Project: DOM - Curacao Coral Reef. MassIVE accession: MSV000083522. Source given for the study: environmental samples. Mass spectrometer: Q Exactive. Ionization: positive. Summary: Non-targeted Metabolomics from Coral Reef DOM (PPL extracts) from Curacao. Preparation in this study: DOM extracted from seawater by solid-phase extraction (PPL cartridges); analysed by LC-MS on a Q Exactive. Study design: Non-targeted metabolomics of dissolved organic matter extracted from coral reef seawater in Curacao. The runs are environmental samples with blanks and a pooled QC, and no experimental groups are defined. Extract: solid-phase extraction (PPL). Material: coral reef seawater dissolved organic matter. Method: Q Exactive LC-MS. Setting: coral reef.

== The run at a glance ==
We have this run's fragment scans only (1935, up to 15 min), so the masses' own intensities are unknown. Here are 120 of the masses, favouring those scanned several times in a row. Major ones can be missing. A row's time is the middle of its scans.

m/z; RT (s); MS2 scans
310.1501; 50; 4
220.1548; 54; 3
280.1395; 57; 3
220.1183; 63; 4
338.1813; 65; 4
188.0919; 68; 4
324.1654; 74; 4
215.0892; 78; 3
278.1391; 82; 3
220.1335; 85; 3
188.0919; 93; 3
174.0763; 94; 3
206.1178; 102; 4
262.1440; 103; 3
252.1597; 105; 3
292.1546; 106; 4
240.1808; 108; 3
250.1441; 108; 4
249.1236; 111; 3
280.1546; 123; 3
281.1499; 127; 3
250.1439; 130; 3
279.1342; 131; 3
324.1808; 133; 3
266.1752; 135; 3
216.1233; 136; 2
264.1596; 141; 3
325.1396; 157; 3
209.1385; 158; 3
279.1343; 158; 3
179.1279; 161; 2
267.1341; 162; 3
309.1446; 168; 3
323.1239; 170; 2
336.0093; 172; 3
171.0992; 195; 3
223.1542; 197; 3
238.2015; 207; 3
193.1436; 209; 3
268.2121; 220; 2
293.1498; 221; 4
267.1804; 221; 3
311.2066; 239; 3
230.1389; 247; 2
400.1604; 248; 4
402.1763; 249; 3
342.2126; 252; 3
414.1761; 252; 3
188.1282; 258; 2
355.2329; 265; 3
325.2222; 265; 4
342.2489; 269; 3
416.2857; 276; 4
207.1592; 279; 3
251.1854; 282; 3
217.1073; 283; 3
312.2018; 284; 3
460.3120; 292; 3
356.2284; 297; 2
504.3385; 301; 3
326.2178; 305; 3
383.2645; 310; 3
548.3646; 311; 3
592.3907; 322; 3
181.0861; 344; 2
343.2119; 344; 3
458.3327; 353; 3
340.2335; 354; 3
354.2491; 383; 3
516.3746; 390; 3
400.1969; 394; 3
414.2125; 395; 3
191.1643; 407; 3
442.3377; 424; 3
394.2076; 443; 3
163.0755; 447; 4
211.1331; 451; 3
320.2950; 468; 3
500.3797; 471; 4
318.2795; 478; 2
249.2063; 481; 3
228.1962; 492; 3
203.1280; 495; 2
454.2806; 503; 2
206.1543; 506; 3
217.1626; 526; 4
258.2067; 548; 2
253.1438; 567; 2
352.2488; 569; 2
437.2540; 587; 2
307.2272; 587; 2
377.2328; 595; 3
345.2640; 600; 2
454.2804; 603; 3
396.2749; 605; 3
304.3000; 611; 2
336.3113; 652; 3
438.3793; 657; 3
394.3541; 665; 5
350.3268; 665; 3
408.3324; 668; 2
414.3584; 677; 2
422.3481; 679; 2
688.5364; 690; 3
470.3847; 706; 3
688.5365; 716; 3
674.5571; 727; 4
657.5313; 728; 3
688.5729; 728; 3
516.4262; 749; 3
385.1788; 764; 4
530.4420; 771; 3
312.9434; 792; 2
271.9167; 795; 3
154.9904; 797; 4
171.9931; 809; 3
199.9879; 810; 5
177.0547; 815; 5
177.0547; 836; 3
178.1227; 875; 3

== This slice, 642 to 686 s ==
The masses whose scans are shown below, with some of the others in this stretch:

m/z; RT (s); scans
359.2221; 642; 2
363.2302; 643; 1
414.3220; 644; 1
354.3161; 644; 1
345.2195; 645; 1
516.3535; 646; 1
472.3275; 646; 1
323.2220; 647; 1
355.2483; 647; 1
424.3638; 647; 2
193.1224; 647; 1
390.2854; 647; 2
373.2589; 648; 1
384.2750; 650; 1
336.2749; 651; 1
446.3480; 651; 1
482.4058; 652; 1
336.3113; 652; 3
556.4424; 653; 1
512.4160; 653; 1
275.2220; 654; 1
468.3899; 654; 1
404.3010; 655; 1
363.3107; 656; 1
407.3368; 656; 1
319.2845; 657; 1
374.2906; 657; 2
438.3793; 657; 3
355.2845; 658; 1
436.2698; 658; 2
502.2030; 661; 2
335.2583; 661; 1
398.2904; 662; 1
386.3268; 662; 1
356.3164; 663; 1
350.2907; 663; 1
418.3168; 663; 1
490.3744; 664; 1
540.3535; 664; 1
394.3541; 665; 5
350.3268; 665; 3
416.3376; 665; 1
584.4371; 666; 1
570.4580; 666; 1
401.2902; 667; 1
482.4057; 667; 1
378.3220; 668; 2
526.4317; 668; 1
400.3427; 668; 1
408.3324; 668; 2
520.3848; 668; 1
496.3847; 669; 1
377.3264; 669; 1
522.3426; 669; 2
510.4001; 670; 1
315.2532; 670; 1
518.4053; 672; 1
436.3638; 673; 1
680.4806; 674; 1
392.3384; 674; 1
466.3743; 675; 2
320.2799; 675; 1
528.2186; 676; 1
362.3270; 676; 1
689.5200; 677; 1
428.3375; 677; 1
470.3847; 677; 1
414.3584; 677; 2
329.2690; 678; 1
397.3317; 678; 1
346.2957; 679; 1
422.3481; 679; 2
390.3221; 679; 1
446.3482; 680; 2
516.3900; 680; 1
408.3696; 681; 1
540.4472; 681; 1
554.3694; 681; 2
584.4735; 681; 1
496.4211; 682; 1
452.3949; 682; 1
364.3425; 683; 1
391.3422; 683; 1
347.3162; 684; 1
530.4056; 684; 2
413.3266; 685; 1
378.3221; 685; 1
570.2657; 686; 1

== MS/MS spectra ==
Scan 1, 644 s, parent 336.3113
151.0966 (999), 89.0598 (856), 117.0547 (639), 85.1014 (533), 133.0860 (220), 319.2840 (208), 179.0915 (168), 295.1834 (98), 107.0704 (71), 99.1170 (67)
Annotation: Tentatively Triethylene Glycol Monododecyl Ether, CCCCCCCCCCCCOCCOCCOCCO or a related isomer (C18H38O4, [M+NH4]+). (p = 0.69).
Peak assignments:
  85.1014 C6H13+
  99.1170 C7H15+
  107.0704 C4H11O3+
  117.0547 C5H9O3+
  151.0966 C6H15O4+
  319.2840 C18H39O4+

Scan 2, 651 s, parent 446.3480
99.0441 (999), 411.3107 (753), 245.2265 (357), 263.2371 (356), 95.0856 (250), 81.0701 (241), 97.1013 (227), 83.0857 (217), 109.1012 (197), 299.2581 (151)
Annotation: Best ion formula, uncertain: C24H48NO6+. The call may need more than this one scan. (p = 0.70).
Peak assignments:
  81.0701 C6H9+
  83.0857 C6H11+
  95.0856 C7H11+
  97.1013 C7H13+
  99.0441 C5H7O2+
  109.1012 C8H13+
  245.2265 C18H29+
  299.2581 C18H35O3+
  411.3107 C24H43O5+

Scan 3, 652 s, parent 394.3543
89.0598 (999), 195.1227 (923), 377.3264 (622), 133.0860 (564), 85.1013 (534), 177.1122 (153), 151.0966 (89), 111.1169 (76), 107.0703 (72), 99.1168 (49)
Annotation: Neutral losses: NH3 to 377.3264. By mass alone: 151.0966 C6H15O4+, 133.0860 C6H13O3+, 111.1169 C8H15+, 107.0703 C4H11O3+, 89.0598 C4H9O2+, 85.1013 C6H13+. Possible markers: 133.0860 (polyethylene glycol unit), 89.0598 (polyethylene glycol unit). No confident formula. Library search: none.

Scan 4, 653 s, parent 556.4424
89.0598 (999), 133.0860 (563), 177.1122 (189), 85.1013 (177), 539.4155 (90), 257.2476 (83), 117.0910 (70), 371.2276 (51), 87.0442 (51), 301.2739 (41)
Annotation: Tentatively Octaethylene glycol monododecyl ether, CCCCCCCCCCCCOCCOCCOCCOCCOCCOCCOCCOCCO or a related isomer (C28H58O9, [M+NH4]+). (p = 0.58).
Peak assignments:
  85.1013 C6H13+
  87.0442 C4H7O2+
  89.0598 C4H9O2+
  117.0910 C6H13O2+
  133.0860 C6H13O3+
  177.1122 C8H17O4+
  257.2476 C16H33O2+
  301.2739 C18H37O3+
  371.2276 C16H35O9+
  539.4155 C28H59O9+

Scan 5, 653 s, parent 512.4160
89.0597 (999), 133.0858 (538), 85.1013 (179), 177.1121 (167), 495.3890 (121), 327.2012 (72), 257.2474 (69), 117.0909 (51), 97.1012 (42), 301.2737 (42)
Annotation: Tentatively Dodecylheptaglycol, CCCCCCCCCCCCOCCOCCOCCOCCOCCOCCOCCO or a related isomer (C26H54O8, [M+NH4]+). (p = 0.56). Class: Organooxygen compounds.
Peak assignments:
  85.1013 C6H13+
  89.0597 C4H9O2+
  97.1012 C7H13+
  117.0909 C6H13O2+
  133.0858 C6H13O3+
  177.1121 C8H17O4+
  257.2474 C16H33O2+
  327.2012 C14H31O8+
  495.3890 C26H55O8+

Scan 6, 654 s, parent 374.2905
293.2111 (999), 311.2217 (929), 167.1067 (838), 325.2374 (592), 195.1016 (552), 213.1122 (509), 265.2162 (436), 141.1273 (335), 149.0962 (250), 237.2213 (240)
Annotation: Ion C20H40NO5+, likely [M+NH4]+ of C20H36O5; structure open. (p = 0.95).
Peak assignments:
  141.1273 C9H17O+
  149.0962 C10H13O+
  167.1067 C10H15O2+
  195.1016 C11H15O3+
  237.2213 C16H29O+
  265.2162 C17H29O2+
  293.2111 C18H29O3+
  311.2217 C18H31O4+
  325.2374 C19H33O4+

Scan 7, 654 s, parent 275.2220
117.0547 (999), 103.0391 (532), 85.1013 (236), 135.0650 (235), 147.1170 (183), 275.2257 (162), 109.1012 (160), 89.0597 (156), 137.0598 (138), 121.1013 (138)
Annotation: Ion C15H31O4+, likely [M+H]+ of C15H30O4; structure open. (p = 0.92).
Peak assignments:
  85.1013 C6H13+
  103.0391 C4H7O3+
  109.1012 C8H13+
  117.0547 C5H9O3+
  121.1013 C9H13+
  135.0650 C5H11O4+
  147.1170 C11H15+

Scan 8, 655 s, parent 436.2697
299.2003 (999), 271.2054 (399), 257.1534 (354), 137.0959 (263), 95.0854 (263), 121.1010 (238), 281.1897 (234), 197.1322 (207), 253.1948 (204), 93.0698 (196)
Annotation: Ion C24H38NO6+, likely [M+NH4]+ of C24H34O6; structure open. (p = 0.99).
Peak assignments:
  93.0698 C7H9+
  95.0854 C7H11+
  121.1010 C9H13+
  137.0959 C9H13O+
  197.1322 C15H17+
  253.1948 C19H25+
  257.1534 C17H21O2+
  271.2054 C19H27O+
  299.2003 C20H27O2+

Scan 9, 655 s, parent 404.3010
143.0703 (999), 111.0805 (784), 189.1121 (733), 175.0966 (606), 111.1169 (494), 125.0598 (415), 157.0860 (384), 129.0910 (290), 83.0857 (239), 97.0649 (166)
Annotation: Ion C21H42NO6+, likely [M+NH4]+ of C21H38O6; structure open. (p = 0.93).
Peak assignments:
  83.0857 C6H11+
  97.0649 C6H9O+
  111.0805 C7H11O+
  111.1169 C8H15+
  125.0598 C7H9O2+
  129.0910 C7H13O2+
  143.0703 C7H11O3+
  157.0860 C8H13O3+
  175.0966 C8H15O4+
  189.1121 C9H17O4+

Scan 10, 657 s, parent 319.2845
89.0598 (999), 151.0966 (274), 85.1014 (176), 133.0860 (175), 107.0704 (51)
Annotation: This mass peaks at the same time as that of scan 1, and the two masses fit one molecule, C18H38O4, as [M+NH4]+ there and [M+H]+ here. Putatively Triethylene Glycol Monododecyl Ether (C18H38O4, [M+H]+): CCCCCCCCCCCCOCCOCCOCCO The spectrum does not place double bonds or branches.
Peak assignments:
  85.1014 C6H13+
  107.0704 C4H11O3+
  151.0966 C6H15O4+

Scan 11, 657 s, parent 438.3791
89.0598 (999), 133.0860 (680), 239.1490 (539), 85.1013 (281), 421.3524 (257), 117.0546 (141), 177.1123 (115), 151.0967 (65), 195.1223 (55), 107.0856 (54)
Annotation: Ion C23H52NO6+, likely [M+NH4]+ of C23H48O6; structure open. (p = 0.96). Class: Organooxygen compounds.
Peak assignments:
  85.1013 C6H13+
  107.0856 C8H11+
  117.0546 C5H9O3+
  151.0967 C6H15O4+
  195.1223 C8H19O5+
  239.1490 C10H23O6+
  421.3524 C23H49O6+

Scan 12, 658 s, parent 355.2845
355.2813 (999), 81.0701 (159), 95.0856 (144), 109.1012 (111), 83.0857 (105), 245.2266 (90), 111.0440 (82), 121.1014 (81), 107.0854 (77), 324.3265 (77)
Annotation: [M+H]+ of C21H38O4. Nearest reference: MG 18:2; the fit is partial.
Peak assignments:
  81.0701 C6H9+
  83.0857 C6H11+
  95.0856 C7H11+
  107.0854 C8H11+
  109.1012 C8H13+
  121.1014 C9H13+
  245.2266 C18H29+
  355.2813 C21H39O4+ (precursor)

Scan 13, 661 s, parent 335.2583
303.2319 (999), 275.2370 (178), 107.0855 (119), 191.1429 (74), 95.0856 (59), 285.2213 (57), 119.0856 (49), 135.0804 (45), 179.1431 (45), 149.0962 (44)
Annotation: Ion C21H35O3+, likely [M+H]+ of C21H34O3; structure open. (p = 0.89).
Peak assignments:
  95.0856 C7H11+
  107.0855 C8H11+
  119.0856 C9H11+
  135.0804 C9H11O+
  149.0962 C10H13O+
  179.1431 C12H19O+
  191.1429 C13H19O+
  275.2370 C19H31O+
  285.2213 C20H29O+
  303.2319 C20H31O2+

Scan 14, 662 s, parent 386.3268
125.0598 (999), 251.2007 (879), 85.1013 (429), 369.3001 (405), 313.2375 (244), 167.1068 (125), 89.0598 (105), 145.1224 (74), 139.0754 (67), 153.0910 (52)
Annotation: The ion is C22H44NO4+. (p = 1.00).
Peak assignments:
  85.1013 C6H13+
  125.0598 C7H9O2+
  139.0754 C8H11O2+
  145.1224 C8H17O2+
  153.0910 C9H13O2+
  167.1068 C10H15O2+
  313.2375 C18H33O4+
  369.3001 C22H41O4+

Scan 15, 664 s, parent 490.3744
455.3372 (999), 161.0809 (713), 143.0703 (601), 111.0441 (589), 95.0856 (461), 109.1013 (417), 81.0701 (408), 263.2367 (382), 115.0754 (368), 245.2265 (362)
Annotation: Ion C26H52NO7+, likely [M+NH4]+ of C26H48O7; structure open. (p = 0.98).
Peak assignments:
  81.0701 C6H9+
  95.0856 C7H11+
  109.1013 C8H13+
  111.0441 C6H7O2+
  115.0754 C6H11O2+
  143.0703 C7H11O3+
  161.0809 C7H13O4+
  245.2265 C18H29+
  263.2367 C18H31O+
  455.3372 C26H47O6+

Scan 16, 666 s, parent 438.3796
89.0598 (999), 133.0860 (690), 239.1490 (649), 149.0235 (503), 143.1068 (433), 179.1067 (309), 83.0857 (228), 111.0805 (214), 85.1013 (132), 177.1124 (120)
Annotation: Ion C23H52NO6+, likely [M+NH4]+ of C23H48O6; structure open. (p = 0.96). Class: Organooxygen compounds.
Ranked candidates for C23H48O6 [M+NH4]+:
  2-[2-[2-[2-(2-tridecoxyethoxy)ethoxy]ethoxy]ethoxy]ethanol, CCCCCCCCCCCCCOCCOCCOCCOCCOCCO 0.27
  not listed 0.73
Peak assignments:
  83.0857 C6H11+
  85.1013 C6H13+
  111.0805 C7H11O+
  143.1068 C8H15O2+
  179.1067 C11H15O2+
  239.1490 C10H23O6+

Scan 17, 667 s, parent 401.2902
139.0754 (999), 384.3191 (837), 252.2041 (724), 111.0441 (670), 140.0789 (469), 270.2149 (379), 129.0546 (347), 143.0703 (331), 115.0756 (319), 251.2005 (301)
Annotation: The ion is C22H41O6+. This ion alone may not settle the call. (p = 0.91).
Peak assignments:
  111.0441 C6H7O2+
  115.0756 C6H11O2+
  129.0546 C6H9O3+
  139.0754 C8H11O2+
  143.0703 C7H11O3+
  251.2005 C16H27O2+

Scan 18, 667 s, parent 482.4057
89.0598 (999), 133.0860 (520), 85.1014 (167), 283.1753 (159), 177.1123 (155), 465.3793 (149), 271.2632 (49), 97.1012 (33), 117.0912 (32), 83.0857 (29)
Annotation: Ion C25H56NO7+, likely [M+NH4]+ of C25H52O7; structure open. (p = 0.99). Class: Organooxygen compounds.
Peak assignments:
  85.1014 C6H13+
  283.1753 C12H27O7+
  465.3793 C25H53O7+

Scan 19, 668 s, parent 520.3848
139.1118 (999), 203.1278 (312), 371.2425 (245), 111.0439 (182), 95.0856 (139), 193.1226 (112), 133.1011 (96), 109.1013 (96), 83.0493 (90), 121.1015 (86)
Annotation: Formula candidates: C27H54NO8+ 0.82. Under C27H54NO8+: assigned product ions: 203.1278 C10H19O4+, 193.1226 C12H17O2+, 139.1118 C9H15O+, 133.1011 C10H13+, 121.1015 C9H13+, 111.0439 C6H7O2+, 109.1013 C8H13+, 95.0856 C7H11+, 83.0493 C5H7O+. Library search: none.

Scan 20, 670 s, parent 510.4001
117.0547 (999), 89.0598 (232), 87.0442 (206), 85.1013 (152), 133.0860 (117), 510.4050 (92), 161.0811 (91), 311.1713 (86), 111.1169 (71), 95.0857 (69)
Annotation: Ion C26H56NO8+, likely [M+NH4]+ of C26H52O8; structure open. (p = 0.94).
Ranked candidates for C26H52O8 [M+NH4]+:
  CCCCCCCCCCCCCOCCOCCOCCOCCOCCOCC(=O)OC 0.52
  not listed 0.48
Peak assignments:
  85.1013 C6H13+
  87.0442 C4H7O2+
  89.0598 C4H9O2+
  95.0857 C7H11+
  111.1169 C8H15+
  117.0547 C5H9O3+
  133.0860 C6H13O3+
  161.0811 C7H13O4+
  510.4050 C26H56NO8+ (precursor)

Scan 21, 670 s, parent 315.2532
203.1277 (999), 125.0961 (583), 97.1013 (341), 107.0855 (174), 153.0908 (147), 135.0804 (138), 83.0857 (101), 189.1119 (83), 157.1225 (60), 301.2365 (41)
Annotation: Ion C18H35O4+, likely [M+H]+ of C18H34O4; structure open. (p = 0.99). Class: Fatty Acyls.
Peak assignments:
  83.0857 C6H11+
  97.1013 C7H13+
  107.0855 C8H11+
  125.0961 C8H13O+
  135.0804 C9H11O+
  153.0908 C9H13O2+
  157.1225 C9H17O2+
  189.1119 C9H17O4+
  203.1277 C10H19O4+
  301.2365 C17H33O4+

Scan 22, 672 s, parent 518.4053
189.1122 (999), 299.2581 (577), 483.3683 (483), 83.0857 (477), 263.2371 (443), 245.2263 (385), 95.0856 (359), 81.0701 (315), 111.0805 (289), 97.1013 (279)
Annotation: Best ion formula, uncertain: C28H56NO7+. (p = 0.57).
Peak assignments:
  81.0701 C6H9+
  83.0857 C6H11+
  95.0856 C7H11+
  97.1013 C7H13+
  111.0805 C7H11O+
  189.1122 C9H17O4+
  245.2263 C18H29+
  263.2371 C18H31O+
  299.2581 C18H35O3+
  483.3683 C28H51O6+

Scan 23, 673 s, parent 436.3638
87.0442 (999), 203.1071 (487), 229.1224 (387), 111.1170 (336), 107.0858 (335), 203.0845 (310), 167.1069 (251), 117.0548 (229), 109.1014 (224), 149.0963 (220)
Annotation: Ion C23H50NO6+, likely [M+NH4]+ of C23H46O6; structure open. A better scan would help confirm this. (p = 0.75).
Peak assignments:
  87.0442 C4H7O2+
  107.0858 C8H11+
  109.1014 C8H13+
  111.1170 C8H15+
  117.0548 C5H9O3+
  149.0963 C10H13O+
  167.1069 C10H15O2+

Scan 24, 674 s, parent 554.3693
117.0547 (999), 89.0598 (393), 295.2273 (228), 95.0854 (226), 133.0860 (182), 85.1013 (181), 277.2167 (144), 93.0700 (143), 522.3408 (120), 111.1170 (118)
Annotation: Best ion formula, uncertain: C30H52NO8+. (p = 0.73).
Peak assignments:
  85.1013 C6H13+
  93.0700 C7H9+
  95.0854 C7H11+
  111.1170 C8H15+
  117.0547 C5H9O3+
  277.2167 C18H29O2+
  295.2273 C18H31O3+

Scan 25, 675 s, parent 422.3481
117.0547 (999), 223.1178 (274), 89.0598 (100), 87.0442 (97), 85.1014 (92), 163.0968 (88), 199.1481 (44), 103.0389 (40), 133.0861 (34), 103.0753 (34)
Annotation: Tentatively methyl 2-[2-[2-(2-tridecoxyethoxy)ethoxy]ethoxy]acetate, CCCCCCCCCCCCCOCCOCCOCCOCC(=O)OC or a related isomer (C22H44O6, [M+NH4]+). (p = 0.62). Class: Carboxylic acids and derivatives.
Peak assignments:
  85.1014 C6H13+
  87.0442 C4H7O2+
  103.0389 C4H7O3+
  117.0547 C5H9O3+
  163.0968 C7H15O4+
  199.1481 C15H19+
  223.1178 C9H19O6+

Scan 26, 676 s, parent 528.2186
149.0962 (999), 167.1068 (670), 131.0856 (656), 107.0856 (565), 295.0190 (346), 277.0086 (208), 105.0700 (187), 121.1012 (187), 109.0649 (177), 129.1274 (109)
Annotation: By mass alone: 167.1068 C10H15O2+, 149.0962 C10H13O+, 131.0856 C10H11+, 129.1274 C8H17O+, 121.1012 C9H13+, 109.0649 C7H9O+, 107.0856 C8H11+, 105.0700 C8H9+. Formula candidates: C25H39NO7PS+ 0.12. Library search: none.

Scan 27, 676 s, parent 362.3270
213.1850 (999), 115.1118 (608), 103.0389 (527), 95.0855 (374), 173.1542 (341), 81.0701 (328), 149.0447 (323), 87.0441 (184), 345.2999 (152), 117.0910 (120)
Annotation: Ion C20H44NO4+, likely [M+NH4]+ of C20H40O4; structure open. (p = 0.98).
Peak assignments:
  81.0701 C6H9+
  87.0441 C4H7O2+
  95.0855 C7H11+
  103.0389 C4H7O3+
  115.1118 C7H15O+
  117.0910 C6H13O2+
  173.1542 C10H21O2+
  345.2999 C20H41O4+

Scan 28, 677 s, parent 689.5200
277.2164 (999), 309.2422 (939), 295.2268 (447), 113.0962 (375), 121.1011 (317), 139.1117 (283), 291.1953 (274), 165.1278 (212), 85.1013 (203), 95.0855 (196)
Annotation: The ion is C38H73O10+. (p = 0.96). Class: Fatty Acyls.
Peak assignments:
  85.1013 C6H13+
  95.0855 C7H11+
  113.0962 C7H13O+
  121.1011 C9H13+
  139.1117 C9H15O+
  165.1278 C11H17O+
  277.2164 C18H29O2+
  291.1953 C18H27O3+
  295.2268 C18H31O3+
  309.2422 C19H33O3+

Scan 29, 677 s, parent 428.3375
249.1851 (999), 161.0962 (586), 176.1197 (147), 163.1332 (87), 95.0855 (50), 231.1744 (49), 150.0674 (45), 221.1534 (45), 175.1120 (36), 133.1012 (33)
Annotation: The ion is C24H46NO5+. A better scan would help confirm this. Much of the strong signal is not assigned to this ion.

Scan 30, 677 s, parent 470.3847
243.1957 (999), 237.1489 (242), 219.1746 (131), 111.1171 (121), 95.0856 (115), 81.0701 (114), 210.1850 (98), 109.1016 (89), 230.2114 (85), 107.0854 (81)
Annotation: Best ion formula, uncertain: C27H52NO5+. (p = 0.88).
Peak assignments:
  81.0701 C6H9+
  95.0856 C7H11+
  107.0854 C8H11+
  109.1016 C8H13+
  111.1171 C8H15+
  210.1850 C13H24NO+
  219.1746 C15H23O+
  230.2114 C13H28NO2+
  237.1489 C14H21O3+
  243.1957 C14H27O3+

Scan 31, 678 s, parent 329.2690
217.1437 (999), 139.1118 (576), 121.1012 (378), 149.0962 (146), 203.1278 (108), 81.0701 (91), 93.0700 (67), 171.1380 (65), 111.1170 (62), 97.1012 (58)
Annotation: Tentatively 10-O-hexyl 1-O-propyl decanedioate, CCCCCCOC(=O)CCCCCCCCC(=O)OCCC or a related isomer (C19H36O4, [M+H]+). (p = 0.51). Class: Fatty Acyls.
Peak assignments:
  81.0701 C6H9+
  93.0700 C7H9+
  97.1012 C7H13+
  111.1170 C8H15+
  121.1012 C9H13+
  139.1118 C9H15O+
  149.0962 C10H13O+
  171.1380 C10H19O2+
  203.1278 C10H19O4+
  217.1437 C11H21O4+

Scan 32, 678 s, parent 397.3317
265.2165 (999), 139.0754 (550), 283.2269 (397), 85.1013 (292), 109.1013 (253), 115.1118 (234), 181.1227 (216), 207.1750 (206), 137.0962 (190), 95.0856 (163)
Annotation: Best ion formula, uncertain: C24H45O4+. (p = 0.72).
Peak assignments:
  85.1013 C6H13+
  95.0856 C7H11+
  109.1013 C8H13+
  115.1118 C7H15O+
  137.0962 C9H13O+
  139.0754 C8H11O2+
  181.1227 C11H17O2+
  207.1750 C14H23O+
  265.2165 C17H29O2+
  283.2269 C17H31O3+

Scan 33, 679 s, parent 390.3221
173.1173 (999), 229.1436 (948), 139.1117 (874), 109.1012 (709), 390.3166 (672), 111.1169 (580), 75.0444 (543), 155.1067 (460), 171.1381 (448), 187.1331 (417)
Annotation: Best ion formula, uncertain: C21H44NO5+. (p = 0.67).
Peak assignments:
  75.0444 C3H7O2+
  109.1012 C8H13+
  111.1169 C8H15+
  139.1117 C9H15O+
  155.1067 C9H15O2+
  171.1381 C10H19O2+
  173.1173 C9H17O3+
  187.1331 C10H19O3+

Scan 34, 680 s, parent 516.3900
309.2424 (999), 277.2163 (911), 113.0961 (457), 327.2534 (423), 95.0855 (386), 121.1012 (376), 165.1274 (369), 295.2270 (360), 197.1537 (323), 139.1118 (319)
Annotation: Best ion formula, uncertain: C28H54NO7+. This ion alone may not settle the call. (p = 0.86).
Peak assignments:
  95.0855 C7H11+
  113.0961 C7H13O+
  121.1012 C9H13+
  139.1118 C9H15O+
  165.1274 C11H17O+
  197.1537 C12H21O2+
  277.2163 C18H29O2+
  295.2270 C18H31O3+
  309.2424 C19H33O3+
  327.2534 C19H35O4+

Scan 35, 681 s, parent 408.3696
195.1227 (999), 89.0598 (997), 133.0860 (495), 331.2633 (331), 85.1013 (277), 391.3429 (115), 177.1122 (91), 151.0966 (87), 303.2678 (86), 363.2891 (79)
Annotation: Neutral losses: NH3 to 391.3429. By mass alone: 151.0966 C6H15O4+, 133.0860 C6H13O3+, 89.0598 C4H9O2+, 85.1013 C6H13+. Possible markers: 133.0860 (polyethylene glycol unit), 89.0598 (polyethylene glycol unit). No confident formula. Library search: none.

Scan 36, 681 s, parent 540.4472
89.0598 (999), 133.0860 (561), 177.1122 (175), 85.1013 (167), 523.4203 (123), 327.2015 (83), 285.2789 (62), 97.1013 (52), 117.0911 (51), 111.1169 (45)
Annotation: Tentatively CCCCCCCCCCCCCCOCCOCCOCCOCCOCCOCCOCCO or a related isomer (C28H58O8, [M+NH4]+). (p = 0.53). Class: Organooxygen compounds.
Peak assignments:
  85.1013 C6H13+
  97.1013 C7H13+
  111.1169 C8H15+
  117.0911 C6H13O2+
  285.2789 C18H37O2+
  327.2015 C14H31O8+
  523.4203 C28H59O8+

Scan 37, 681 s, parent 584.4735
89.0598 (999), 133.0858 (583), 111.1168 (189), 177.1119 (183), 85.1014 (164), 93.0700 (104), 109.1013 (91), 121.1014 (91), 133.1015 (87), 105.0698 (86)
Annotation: Best ion formula, uncertain: C30H66NO9+. (p = 0.64).
Ranked candidates for C30H62O9 [M+NH4]+:
  CCCCCCCCCCCCCCOCCOCCOCCOCCOCCOCCOCCOCCO 0.45
  not listed 0.55
Peak assignments:
  85.1014 C6H13+
  89.0598 C4H9O2+
  93.0700 C7H9+
  105.0698 C8H9+
  109.1013 C8H13+
  111.1168 C8H15+
  121.1014 C9H13+
  133.0858 C6H13O3+
  133.1015 C10H13+
  177.1119 C8H17O4+

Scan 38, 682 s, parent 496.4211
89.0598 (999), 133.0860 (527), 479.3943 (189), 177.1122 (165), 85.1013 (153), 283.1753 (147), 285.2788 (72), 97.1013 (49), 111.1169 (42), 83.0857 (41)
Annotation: Tentatively 3,6,9,12,15,18-Hexaoxadotriacontan-1-ol, CCCCCCCCCCCCCCOCCOCCOCCOCCOCCOCCO or a related isomer (C26H54O7, [M+NH4]+). (p = 0.59). Class: Organooxygen compounds.
Peak assignments:
  83.0857 C6H11+
  85.1013 C6H13+
  97.1013 C7H13+
  111.1169 C8H15+
  283.1753 C12H27O7+
  479.3943 C26H55O7+

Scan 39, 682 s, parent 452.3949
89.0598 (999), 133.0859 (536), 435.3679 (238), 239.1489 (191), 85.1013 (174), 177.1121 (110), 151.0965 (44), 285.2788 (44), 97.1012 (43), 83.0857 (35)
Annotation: [M+NH4]+ of C24H50O6; probably CCCCCCCCCCCCCCOCCOCCOCCOCCOCCO or a near isomer. (p = 0.73). Class: Organooxygen compounds.
Peak assignments:
  85.1013 C6H13+
  97.1012 C7H13+
  151.0965 C6H15O4+
  239.1489 C10H23O6+
  435.3679 C24H51O6+

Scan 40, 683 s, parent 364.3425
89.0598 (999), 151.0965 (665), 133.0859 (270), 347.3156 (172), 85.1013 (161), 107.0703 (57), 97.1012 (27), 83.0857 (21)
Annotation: Tentatively 2-[2-(2-tetradecoxyethoxy)ethoxy]ethanol, CCCCCCCCCCCCCCOCCOCCOCCO or a related isomer (C20H42O4, [M+NH4]+). (p = 0.61). Class: Organooxygen compounds.
Peak assignments:
  85.1013 C6H13+
  107.0703 C4H11O3+
  151.0965 C6H15O4+
  347.3156 C20H43O4+

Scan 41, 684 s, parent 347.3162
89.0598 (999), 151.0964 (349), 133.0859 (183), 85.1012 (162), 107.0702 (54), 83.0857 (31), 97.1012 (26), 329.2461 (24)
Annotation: Comes out with scan 40, and the two masses fit one molecule, C20H42O4, as [M+NH4]+ there and [M+H]+ here. [M+H]+ of C20H42O4; probably 2-[2-(2-tetradecoxyethoxy)ethoxy]ethanol, CCCCCCCCCCCCCCOCCOCCOCCO or a near isomer. (p = 0.72). Class: Organooxygen compounds.
Peak assignments:
  85.1012 C6H13+
  107.0702 C4H11O3+
  151.0964 C6H15O4+

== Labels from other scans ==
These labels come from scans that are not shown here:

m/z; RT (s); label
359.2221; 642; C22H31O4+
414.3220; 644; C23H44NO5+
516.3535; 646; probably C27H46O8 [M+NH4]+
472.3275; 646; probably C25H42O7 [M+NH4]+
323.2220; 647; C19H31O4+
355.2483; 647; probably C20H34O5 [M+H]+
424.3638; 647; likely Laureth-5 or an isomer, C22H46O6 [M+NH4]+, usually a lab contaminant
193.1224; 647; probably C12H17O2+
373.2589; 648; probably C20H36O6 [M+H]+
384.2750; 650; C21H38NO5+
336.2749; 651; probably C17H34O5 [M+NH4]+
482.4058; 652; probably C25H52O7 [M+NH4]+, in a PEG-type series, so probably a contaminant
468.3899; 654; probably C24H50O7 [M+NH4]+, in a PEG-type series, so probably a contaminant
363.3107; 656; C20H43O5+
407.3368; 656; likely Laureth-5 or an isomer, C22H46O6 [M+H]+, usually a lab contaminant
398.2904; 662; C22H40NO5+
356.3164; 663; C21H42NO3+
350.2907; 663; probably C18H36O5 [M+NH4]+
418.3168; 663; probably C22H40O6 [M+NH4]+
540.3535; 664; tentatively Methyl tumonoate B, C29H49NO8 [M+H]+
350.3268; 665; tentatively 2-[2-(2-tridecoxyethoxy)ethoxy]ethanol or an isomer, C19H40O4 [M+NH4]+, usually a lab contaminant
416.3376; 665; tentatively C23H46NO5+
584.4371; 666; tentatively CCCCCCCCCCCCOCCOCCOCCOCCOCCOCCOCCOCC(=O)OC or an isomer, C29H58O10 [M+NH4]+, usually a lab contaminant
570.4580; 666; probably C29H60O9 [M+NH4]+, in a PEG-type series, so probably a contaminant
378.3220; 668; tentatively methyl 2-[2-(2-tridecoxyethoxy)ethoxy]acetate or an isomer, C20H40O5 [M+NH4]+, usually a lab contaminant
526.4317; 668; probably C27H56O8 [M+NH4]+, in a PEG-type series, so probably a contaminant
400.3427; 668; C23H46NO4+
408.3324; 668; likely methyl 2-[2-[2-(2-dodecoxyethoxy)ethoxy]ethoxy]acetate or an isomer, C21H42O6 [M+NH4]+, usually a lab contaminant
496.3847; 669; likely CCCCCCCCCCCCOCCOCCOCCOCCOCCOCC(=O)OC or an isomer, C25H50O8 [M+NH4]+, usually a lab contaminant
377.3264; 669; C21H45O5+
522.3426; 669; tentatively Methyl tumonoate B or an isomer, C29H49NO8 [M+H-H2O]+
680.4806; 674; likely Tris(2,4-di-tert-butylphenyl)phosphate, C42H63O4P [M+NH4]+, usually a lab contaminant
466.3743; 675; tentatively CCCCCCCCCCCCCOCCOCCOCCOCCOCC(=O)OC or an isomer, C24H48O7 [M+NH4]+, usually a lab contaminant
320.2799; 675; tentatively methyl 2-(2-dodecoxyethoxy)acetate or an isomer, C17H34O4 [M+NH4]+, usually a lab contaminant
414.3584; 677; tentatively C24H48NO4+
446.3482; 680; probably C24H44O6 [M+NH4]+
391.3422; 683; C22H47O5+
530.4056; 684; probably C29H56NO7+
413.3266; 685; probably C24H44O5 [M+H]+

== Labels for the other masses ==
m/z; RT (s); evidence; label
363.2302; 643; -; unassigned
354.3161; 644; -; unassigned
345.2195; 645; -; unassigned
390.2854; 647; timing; probably [M+NH4]+ of the molecule that gives 373.2589 (C20H36O6)
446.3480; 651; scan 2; tentatively C24H48NO6+
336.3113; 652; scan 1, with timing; probably [M+NH4]+ of the molecule that gives 319.2845 (putatively Triethylene Glycol Monododecyl Ether or an isomer), usually a lab contaminant
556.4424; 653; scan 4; tentatively Octaethylene glycol monododecyl ether or an isomer, C28H58O9 [M+NH4]+, usually a lab contaminant
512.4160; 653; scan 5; tentatively Dodecylheptaglycol or an isomer, C26H54O8 [M+NH4]+, usually a lab contaminant
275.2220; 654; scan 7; probably C15H30O4 [M+H]+
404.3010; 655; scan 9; probably C21H38O6 [M+NH4]+
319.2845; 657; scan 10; putatively Triethylene Glycol Monododecyl Ether or an isomer, C18H38O4 [M+H]+, usually a lab contaminant
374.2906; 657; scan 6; probably C20H36O5 [M+NH4]+
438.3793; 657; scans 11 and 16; probably C23H48O6 [M+NH4]+, in a PEG-type series, so probably a contaminant
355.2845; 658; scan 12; tentatively MG 18:2 or an isomer, C21H38O4 [M+H]+
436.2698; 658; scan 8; probably C24H34O6 [M+NH4]+
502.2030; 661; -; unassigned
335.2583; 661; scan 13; probably C21H34O3 [M+H]+
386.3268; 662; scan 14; C22H44NO4+
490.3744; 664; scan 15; probably C26H48O7 [M+NH4]+
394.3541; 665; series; likely an ethoxylated polymer, in a series with steps of C2H4O
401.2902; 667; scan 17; probably C22H41O6+
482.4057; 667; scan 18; probably C25H52O7 [M+NH4]+, in a PEG-type series, so probably a contaminant
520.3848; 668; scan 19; unassigned
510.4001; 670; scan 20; probably C26H52O8 [M+NH4]+
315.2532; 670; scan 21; probably C18H34O4 [M+H]+
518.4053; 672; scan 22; tentatively C28H56NO7+
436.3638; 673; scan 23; probably C23H46O6 [M+NH4]+
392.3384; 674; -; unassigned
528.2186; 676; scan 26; unassigned
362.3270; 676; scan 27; probably C20H40O4 [M+NH4]+
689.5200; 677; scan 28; C38H73O10+
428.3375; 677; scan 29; probably C24H46NO5+ (the spectrum may be mixed)
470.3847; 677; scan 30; tentatively C27H52NO5+
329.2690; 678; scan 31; tentatively 10-O-hexyl 1-O-propyl decanedioate or an isomer, C19H36O4 [M+H]+
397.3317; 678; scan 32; tentatively C24H45O4+
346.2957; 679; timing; probably [M+NH4]+ of the molecule that gives 329.2690 (tentatively 10-O-hexyl 1-O-propyl decanedioate or an isomer)
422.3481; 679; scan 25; tentatively methyl 2-[2-[2-(2-tridecoxyethoxy)ethoxy]ethoxy]acetate or an isomer, C22H44O6 [M+NH4]+, usually a lab contaminant
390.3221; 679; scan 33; tentatively C21H44NO5+
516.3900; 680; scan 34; tentatively C28H54NO7+
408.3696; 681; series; likely an ethoxylated polymer, in a series with steps of C2H4O
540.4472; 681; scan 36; tentatively CCCCCCCCCCCCCCOCCOCCOCCOCCOCCOCCOCCO or an isomer, C28H58O8 [M+NH4]+, usually a lab contaminant
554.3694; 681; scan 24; tentatively C30H52NO8+
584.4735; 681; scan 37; tentatively C30H66NO9+, in a PEG-type series, so probably a contaminant
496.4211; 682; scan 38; tentatively 3,6,9,12,15,18-Hexaoxadotriacontan-1-ol or an isomer, C26H54O7 [M+NH4]+, usually a lab contaminant
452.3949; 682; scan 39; likely CCCCCCCCCCCCCCOCCOCCOCCOCCOCCO or an isomer, C24H50O6 [M+NH4]+, usually a lab contaminant
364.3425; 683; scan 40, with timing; probably [M+NH4]+ of the molecule that gives 347.3162 (likely 2-[2-(2-tetradecoxyethoxy)ethoxy]ethanol or an isomer), usually a lab contaminant
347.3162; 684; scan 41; likely 2-[2-(2-tetradecoxyethoxy)ethoxy]ethanol or an isomer, C20H42O4 [M+H]+, usually a lab contaminant
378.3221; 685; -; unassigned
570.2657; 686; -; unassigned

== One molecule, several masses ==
- At 648 s, 2 masses probably come from one molecule, C20H36O6: 373.2589 [M+H]+ and 390.2854 [M+NH4]+.
- At 657 s, 2 masses probably come from one molecule, putatively Triethylene Glycol Monododecyl Ether or an isomer (C18H38O4), usually a lab contaminant: 319.2845 [M+H]+ and 336.3113 [M+NH4]+.
- At 678 s, 2 masses probably come from one molecule, tentatively 10-O-hexyl 1-O-propyl decanedioate or an isomer (C19H36O4): 329.2690 [M+H]+ and 346.2957 [M+NH4]+.
- At 684 s, 2 masses probably come from one molecule, likely 2-[2-(2-tetradecoxyethoxy)ethoxy]ethanol or an isomer (C20H42O4), usually a lab contaminant: 347.3162 [M+H]+ and 364.3425 [M+NH4]+.